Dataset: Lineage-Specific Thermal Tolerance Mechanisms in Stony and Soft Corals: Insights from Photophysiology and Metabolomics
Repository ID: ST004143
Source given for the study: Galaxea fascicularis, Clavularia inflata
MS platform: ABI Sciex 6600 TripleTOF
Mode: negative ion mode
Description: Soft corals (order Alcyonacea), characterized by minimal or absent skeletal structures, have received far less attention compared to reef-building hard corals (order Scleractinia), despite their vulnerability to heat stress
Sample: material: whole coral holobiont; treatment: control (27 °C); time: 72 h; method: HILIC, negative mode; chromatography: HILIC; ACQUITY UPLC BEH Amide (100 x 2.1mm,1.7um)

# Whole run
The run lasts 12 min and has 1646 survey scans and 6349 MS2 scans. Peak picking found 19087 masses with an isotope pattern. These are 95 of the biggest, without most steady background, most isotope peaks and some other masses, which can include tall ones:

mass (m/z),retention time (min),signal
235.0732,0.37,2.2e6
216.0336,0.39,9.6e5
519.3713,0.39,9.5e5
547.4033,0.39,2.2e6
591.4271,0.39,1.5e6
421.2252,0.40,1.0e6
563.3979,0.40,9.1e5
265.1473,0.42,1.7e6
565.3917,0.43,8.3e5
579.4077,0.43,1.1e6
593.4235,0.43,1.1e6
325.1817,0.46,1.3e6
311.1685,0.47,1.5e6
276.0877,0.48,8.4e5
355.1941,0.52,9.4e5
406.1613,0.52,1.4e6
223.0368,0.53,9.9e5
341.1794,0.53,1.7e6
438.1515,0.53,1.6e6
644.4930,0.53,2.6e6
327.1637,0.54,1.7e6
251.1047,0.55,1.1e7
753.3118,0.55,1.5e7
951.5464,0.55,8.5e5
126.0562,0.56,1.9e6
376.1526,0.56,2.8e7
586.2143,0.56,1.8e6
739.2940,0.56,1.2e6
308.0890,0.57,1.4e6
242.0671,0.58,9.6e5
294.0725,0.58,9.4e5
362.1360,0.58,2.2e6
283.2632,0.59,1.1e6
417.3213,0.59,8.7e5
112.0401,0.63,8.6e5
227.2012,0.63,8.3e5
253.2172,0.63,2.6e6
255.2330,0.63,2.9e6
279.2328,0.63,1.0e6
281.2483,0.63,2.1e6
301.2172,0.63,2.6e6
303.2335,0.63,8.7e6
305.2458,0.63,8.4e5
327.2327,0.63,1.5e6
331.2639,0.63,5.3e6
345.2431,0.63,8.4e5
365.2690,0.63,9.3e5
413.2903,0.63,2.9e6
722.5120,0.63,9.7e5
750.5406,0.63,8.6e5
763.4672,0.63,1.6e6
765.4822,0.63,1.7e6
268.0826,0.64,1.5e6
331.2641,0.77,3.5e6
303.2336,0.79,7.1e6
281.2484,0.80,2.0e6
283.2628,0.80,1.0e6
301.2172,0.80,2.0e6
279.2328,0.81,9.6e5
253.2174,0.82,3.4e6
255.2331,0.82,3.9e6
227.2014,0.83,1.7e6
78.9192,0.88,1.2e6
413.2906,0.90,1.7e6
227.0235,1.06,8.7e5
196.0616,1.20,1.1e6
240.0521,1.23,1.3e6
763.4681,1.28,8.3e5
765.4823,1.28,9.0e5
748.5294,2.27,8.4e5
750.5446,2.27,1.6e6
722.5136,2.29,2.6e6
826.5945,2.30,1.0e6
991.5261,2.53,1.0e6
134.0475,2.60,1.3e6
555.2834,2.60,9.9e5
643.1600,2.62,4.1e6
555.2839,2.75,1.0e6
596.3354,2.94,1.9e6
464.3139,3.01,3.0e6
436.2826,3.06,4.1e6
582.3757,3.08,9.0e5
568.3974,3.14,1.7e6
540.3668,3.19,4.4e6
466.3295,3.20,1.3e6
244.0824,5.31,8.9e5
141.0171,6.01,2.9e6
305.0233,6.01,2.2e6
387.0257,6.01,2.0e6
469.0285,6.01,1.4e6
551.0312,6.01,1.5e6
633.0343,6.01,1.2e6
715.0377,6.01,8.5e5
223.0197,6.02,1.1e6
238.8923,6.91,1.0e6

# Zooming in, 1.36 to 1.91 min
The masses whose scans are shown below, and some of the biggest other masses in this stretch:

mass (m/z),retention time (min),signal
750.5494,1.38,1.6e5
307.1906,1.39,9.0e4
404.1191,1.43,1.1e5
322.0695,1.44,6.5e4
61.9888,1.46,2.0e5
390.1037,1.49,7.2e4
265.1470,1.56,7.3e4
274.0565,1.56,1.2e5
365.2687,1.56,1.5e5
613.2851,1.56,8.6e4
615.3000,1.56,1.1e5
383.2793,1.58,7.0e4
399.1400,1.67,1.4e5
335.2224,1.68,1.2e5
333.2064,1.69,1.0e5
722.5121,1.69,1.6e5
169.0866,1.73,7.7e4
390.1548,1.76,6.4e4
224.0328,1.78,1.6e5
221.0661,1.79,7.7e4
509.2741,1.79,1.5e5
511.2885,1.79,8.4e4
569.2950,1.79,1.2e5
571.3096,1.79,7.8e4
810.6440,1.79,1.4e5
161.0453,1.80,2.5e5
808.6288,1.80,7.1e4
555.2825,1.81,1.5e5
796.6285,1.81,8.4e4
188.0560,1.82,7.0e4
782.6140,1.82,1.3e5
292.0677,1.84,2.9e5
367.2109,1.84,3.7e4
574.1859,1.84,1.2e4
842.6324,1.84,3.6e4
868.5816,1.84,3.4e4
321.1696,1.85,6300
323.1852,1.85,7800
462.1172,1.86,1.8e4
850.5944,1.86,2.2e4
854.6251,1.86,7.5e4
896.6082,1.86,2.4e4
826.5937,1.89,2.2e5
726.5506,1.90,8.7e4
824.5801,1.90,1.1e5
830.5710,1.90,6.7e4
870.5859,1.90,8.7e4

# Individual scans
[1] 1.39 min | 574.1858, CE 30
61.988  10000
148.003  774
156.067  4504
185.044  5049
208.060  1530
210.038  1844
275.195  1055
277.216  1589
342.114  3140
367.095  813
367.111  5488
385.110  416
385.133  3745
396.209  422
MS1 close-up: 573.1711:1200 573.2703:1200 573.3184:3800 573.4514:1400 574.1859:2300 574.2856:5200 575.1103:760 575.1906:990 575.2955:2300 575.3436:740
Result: Candidate ion formulas, none certain: C28H33NO10P- 0.13. The spectrum may be mixed.

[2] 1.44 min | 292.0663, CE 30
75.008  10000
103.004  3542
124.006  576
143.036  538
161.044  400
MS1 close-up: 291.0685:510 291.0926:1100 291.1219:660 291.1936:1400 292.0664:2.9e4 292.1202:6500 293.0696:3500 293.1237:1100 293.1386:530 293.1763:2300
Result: Low-mass fragments fit 103.004 C3H3O4-, 75.008 C2H3O3-. Candidate ion formulas, none certain: C14H14NO4S- 0.27.

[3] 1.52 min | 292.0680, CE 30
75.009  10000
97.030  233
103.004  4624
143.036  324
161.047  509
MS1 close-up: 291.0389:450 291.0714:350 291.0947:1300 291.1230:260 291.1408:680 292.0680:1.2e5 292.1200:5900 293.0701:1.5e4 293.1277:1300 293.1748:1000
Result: Candidate ion formulas, none certain: C10H14NO9- 0.65; C11H18NO4S2- 0.14. Top candidate: [M-H]- of C10H15NO9. Assuming C10H14NO9-: peaks explained: 161.047 C6H9O5-, 103.004 C3H3O4-, 75.009 C2H3O3-.

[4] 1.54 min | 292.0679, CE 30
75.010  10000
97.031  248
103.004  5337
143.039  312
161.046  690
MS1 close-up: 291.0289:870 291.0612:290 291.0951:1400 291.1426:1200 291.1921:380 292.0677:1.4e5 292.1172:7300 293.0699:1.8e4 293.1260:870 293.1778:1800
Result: Candidate ion formulas, none certain: C10H14NO9- 0.66. Top candidate: [M-H]- of C10H15NO9. Assuming C10H14NO9-: assigned product ions: 161.046 C6H9O5-, 103.004 C3H3O4-, 75.010 C2H3O3-.

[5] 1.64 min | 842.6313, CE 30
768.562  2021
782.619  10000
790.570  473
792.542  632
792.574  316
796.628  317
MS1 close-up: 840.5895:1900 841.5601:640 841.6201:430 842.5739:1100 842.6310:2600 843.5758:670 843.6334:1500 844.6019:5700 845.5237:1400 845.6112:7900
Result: Ion formula probably C47H88NO11-.
Annotated peaks: 768.562 = C43H78NO10- (loss of C4H10O); 782.619 = C45H84NO9- (loss of C2H4O2)

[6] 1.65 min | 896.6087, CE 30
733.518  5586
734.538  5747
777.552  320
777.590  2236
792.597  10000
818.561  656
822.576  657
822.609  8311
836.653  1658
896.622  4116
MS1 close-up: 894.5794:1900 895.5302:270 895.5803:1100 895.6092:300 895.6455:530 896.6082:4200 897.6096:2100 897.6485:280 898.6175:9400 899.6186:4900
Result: Comes out with scan 5, and the two masses fit one molecule, C45H85NO9, as [M+CH3COO]- there and [M+CF3COO]- here. So this ion is probably C47H85F3NO11-.
Annotated peaks: 818.561 = C41H79F3NO11- (loss of C6H6)

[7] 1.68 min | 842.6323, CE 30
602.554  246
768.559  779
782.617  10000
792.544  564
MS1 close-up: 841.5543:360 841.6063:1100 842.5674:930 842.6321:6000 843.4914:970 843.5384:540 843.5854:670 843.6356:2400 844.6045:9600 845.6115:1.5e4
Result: Ion formula probably C47H88NO11-.
Annotated peaks: 768.559 = C43H78NO10- (loss of C4H10O); 782.617 = C45H84NO9- (loss of C2H4O2)

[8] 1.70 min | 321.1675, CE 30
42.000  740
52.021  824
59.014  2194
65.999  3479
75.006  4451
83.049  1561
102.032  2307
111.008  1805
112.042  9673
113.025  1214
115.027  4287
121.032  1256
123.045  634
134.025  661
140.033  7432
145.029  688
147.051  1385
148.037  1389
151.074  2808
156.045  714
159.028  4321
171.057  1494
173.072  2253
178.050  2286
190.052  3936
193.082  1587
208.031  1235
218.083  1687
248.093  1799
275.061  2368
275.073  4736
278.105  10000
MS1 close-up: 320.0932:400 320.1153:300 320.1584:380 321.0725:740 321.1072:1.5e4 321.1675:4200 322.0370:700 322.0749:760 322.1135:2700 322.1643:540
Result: Low-mass fragments fit 113.025 C5H5O3-, 59.014 C2H3O2-. The spectrum may be mixed.

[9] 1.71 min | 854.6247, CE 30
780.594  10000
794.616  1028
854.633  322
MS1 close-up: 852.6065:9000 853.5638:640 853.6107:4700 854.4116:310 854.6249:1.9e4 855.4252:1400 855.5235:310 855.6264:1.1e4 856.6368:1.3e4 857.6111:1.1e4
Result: Ion formula probably C48H89NO9P-. Class: Glycerophospholipids.

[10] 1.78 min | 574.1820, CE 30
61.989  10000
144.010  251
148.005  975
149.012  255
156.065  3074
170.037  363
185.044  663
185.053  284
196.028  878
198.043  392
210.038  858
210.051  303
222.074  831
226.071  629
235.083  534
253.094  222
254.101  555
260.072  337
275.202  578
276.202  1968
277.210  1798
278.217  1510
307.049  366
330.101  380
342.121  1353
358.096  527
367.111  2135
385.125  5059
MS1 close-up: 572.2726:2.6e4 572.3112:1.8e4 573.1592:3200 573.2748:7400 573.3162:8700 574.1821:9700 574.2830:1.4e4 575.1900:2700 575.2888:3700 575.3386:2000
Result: Candidate ion formulas, none certain: C28H33NO10P- 0.24. The spectrum may be mixed.

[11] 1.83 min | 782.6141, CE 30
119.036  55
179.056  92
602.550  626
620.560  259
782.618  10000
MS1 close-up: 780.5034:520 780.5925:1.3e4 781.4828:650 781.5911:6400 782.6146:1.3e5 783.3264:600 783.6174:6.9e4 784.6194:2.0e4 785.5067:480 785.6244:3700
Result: Comes out with scan 5, and together they fit one molecule, C45H85NO9, as [M+CH3COO]- there and [M-H]- here. Lipid HexCer 39:2;O3 (C45H85NO9, [M-H]-); chains and positions are not fixed.
Annotated peaks: 119.036 = C4H7O4-; 179.056 = C6H11O6-; 602.550 = C39H72NO3-; 620.560 = C39H74NO4-; 782.618 = C45H84NO9- precursor

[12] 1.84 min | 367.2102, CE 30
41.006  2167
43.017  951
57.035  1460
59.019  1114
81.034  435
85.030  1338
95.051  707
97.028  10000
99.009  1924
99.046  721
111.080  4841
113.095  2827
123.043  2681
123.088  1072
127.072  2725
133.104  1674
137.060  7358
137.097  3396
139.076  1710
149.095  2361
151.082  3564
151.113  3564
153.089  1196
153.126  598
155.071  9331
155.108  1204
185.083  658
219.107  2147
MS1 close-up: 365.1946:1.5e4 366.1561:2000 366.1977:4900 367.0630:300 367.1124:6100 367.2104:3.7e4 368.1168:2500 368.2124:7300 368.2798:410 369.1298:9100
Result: Ion formula probably C20H31O6-. This scan alone may not settle the call.
Annotated peaks: 43.017 = C2H3O-; 57.035 = C3H5O-; 81.034 = C5H5O-; 85.030 = C4H5O2-; 95.051 = C6H7O-; 97.028 = C5H5O2-; 99.009 = C4H3O3-; 99.046 = C5H7O2-; 111.080 = C7H11O-; 123.043 = C7H7O2-; 137.060 = C8H9O2-; 137.097 = C9H13O-; 139.076 = C8H11O2-; 151.113 = C10H15O-; 155.071 = C8H11O3-; 155.108 = C9H15O2-; 185.083 = C9H13O4-

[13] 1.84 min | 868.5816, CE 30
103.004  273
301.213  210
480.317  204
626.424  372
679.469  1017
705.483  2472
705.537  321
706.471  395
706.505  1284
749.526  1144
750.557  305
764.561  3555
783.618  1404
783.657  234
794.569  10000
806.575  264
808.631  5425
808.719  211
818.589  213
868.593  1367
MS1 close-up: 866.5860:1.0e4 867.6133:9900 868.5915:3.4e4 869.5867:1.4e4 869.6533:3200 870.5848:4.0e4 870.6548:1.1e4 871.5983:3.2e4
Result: Probably HexCer 37:2;O3, C43H81NO9, as [M+CF3COO]-. This ion alone may not settle the call.
Annotated peaks: 679.469 = C37H66F3O7-; 794.569 = C43H79F3NO8- (loss of C2H2O3)

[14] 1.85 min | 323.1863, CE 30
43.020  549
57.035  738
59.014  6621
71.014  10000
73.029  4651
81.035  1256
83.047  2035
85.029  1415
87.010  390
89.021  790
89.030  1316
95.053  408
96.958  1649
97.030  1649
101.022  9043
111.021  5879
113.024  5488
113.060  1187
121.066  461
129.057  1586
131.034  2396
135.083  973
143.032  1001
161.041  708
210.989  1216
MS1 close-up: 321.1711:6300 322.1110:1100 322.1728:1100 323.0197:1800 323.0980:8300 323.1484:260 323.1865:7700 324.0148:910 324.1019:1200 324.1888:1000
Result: Ion formula probably C18H27O5-. This scan alone may not settle the call. The spectrum may be mixed.
Annotated peaks: 43.020 = C2H3O-; 57.035 = C3H5O-; 59.014 = C2H3O2-; 71.014 = C3H3O2-; 73.029 = C3H5O2-; 81.035 = C5H5O-; 85.029 = C4H5O2-; 97.030 = C5H5O2-; 113.024 = C5H5O3-; 113.060 = C6H9O2-; 121.066 = C8H9O-; 129.057 = C6H9O3-; 131.034 = C5H7O4-

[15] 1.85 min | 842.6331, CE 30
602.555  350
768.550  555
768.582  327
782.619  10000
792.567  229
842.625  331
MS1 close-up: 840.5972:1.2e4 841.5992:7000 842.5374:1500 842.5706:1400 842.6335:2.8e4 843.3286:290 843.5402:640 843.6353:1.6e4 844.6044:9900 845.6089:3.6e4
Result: Elutes with scan 11, and together they fit one molecule, C45H85NO9, as [M-H]- there and [M+CH3COO]- here. So this ion is probably C47H88NO11-.
Annotated peaks: 782.619 = C45H84NO9- (loss of C2H4O2); 842.625 = C47H88NO11- precursor

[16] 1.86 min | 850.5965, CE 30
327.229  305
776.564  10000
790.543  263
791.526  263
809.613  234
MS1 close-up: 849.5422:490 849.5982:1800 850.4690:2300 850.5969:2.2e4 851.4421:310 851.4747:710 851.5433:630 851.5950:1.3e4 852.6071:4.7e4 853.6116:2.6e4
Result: This mass peaks at the same time as that of scan 5, and together they fit one molecule, C45H85NO9, as [M+CH3COO]- there and [M-H+HCOONa]- here. Without that clue: Ion formula probably C48H85NO9P-.

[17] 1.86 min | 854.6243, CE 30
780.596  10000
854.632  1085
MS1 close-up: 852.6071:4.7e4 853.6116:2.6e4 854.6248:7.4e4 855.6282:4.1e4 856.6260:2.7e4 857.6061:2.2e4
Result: Composition C48H89NO9P-; not identified further.

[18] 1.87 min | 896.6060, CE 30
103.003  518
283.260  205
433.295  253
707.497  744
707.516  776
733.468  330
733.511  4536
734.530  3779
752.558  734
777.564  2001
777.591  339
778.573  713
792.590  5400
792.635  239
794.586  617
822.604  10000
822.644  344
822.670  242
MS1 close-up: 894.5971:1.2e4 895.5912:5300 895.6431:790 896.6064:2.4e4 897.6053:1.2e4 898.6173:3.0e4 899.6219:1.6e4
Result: Comes out with scan 11, and together they fit one molecule, C45H85NO9, as [M-H]- there and [M+CF3COO]- here. Without that clue: Ion formula probably C49H87NO11P-. This ion alone may not settle the call.
Annotated peaks: 103.003 = C3H3O4-; 707.497 = C41H72O7P-; 752.558 = C43H79NO7P-; 777.564 = C42H82O10P-; 778.573 = C45H81NO7P-; 822.604 = C47H85NO8P- (loss of C2H2O3)

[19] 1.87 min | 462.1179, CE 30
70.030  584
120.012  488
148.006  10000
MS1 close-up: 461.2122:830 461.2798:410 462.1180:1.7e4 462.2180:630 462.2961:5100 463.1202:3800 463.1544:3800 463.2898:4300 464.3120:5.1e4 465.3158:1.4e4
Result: Low-mass fragments fit 70.030 C3H4NO-. Candidate ion formulas, none certain: C17H24N3O10S- 0.48.

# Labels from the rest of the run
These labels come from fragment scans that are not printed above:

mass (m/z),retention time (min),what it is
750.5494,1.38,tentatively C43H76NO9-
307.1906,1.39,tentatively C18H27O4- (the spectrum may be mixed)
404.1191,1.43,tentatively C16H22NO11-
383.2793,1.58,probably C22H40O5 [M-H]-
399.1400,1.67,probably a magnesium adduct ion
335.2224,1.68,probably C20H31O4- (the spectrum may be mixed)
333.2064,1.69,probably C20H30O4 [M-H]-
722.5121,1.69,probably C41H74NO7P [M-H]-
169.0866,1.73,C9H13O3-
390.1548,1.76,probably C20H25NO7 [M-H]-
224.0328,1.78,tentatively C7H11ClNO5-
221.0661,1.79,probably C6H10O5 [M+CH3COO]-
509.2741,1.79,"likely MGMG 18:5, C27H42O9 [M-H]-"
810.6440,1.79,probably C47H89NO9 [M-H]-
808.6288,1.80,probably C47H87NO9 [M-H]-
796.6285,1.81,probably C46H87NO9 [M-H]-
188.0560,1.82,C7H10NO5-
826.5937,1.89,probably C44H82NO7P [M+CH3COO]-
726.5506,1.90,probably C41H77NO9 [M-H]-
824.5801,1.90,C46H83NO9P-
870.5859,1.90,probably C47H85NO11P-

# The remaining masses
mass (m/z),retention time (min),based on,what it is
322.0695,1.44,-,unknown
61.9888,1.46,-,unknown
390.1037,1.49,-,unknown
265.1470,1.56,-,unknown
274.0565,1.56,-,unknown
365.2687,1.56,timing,probably [M-H-H2O]- of the molecule that gives 383.2793 (C22H40O5)
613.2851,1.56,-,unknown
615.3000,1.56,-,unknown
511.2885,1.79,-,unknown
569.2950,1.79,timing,probably [M+CH3COO]- of the molecule that gives 509.2741 (likely MGMG 18:5)
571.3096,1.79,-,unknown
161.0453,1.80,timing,probably [M-H]- of the molecule that gives 221.0661 (C6H10O5)
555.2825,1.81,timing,probably [M+HCOO]- of the molecule that gives 509.2741 (likely MGMG 18:5)
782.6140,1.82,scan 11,"HexCer 39:2;O3, C45H85NO9 [M-H]-"
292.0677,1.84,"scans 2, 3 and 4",unknown
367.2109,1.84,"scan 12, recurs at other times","tentatively C20H31O6- (perhaps background, or a peak's tail)"
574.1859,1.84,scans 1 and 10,unknown
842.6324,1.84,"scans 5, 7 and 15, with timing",probably [M+CH3COO]- of the molecule that gives 782.6140 (HexCer 39:2;O3)
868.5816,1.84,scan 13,"likely HexCer 37:2;O3, C43H81NO9 [M+CF3COO]-"
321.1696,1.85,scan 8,unknown
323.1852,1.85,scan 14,tentatively C18H27O5- (the spectrum may be mixed)
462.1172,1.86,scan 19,unknown
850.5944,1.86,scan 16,tentatively C48H85NO9P-
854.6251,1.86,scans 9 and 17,tentatively C48H89NO9P-
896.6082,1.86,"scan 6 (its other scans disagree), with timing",probably [M+CF3COO]- of the molecule that gives 782.6140 (HexCer 39:2;O3)
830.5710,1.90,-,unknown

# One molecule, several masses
- At 1.58 min, 2 masses probably come from one molecule, C22H40O5: 383.2793 [M-H]- and 365.2687 [M-H-H2O]-.
- At 1.79 min, 3 masses probably come from one molecule, likely MGMG 18:5 (C27H42O9): 509.2741 [M-H]-, 555.2825 [M+HCOO]- and 569.2950 [M+CH3COO]-.
- At 1.79 min, 2 masses probably come from one molecule, C6H10O5: 221.0661 [M+CH3COO]- and 161.0453 [M-H]-.
- At 1.82 min, 3 masses probably come from one molecule, HexCer 39:2;O3 (C45H85NO9): 782.6140 [M-H]-, 842.6324 [M+CH3COO]- and 896.6082 [M+CF3COO]-.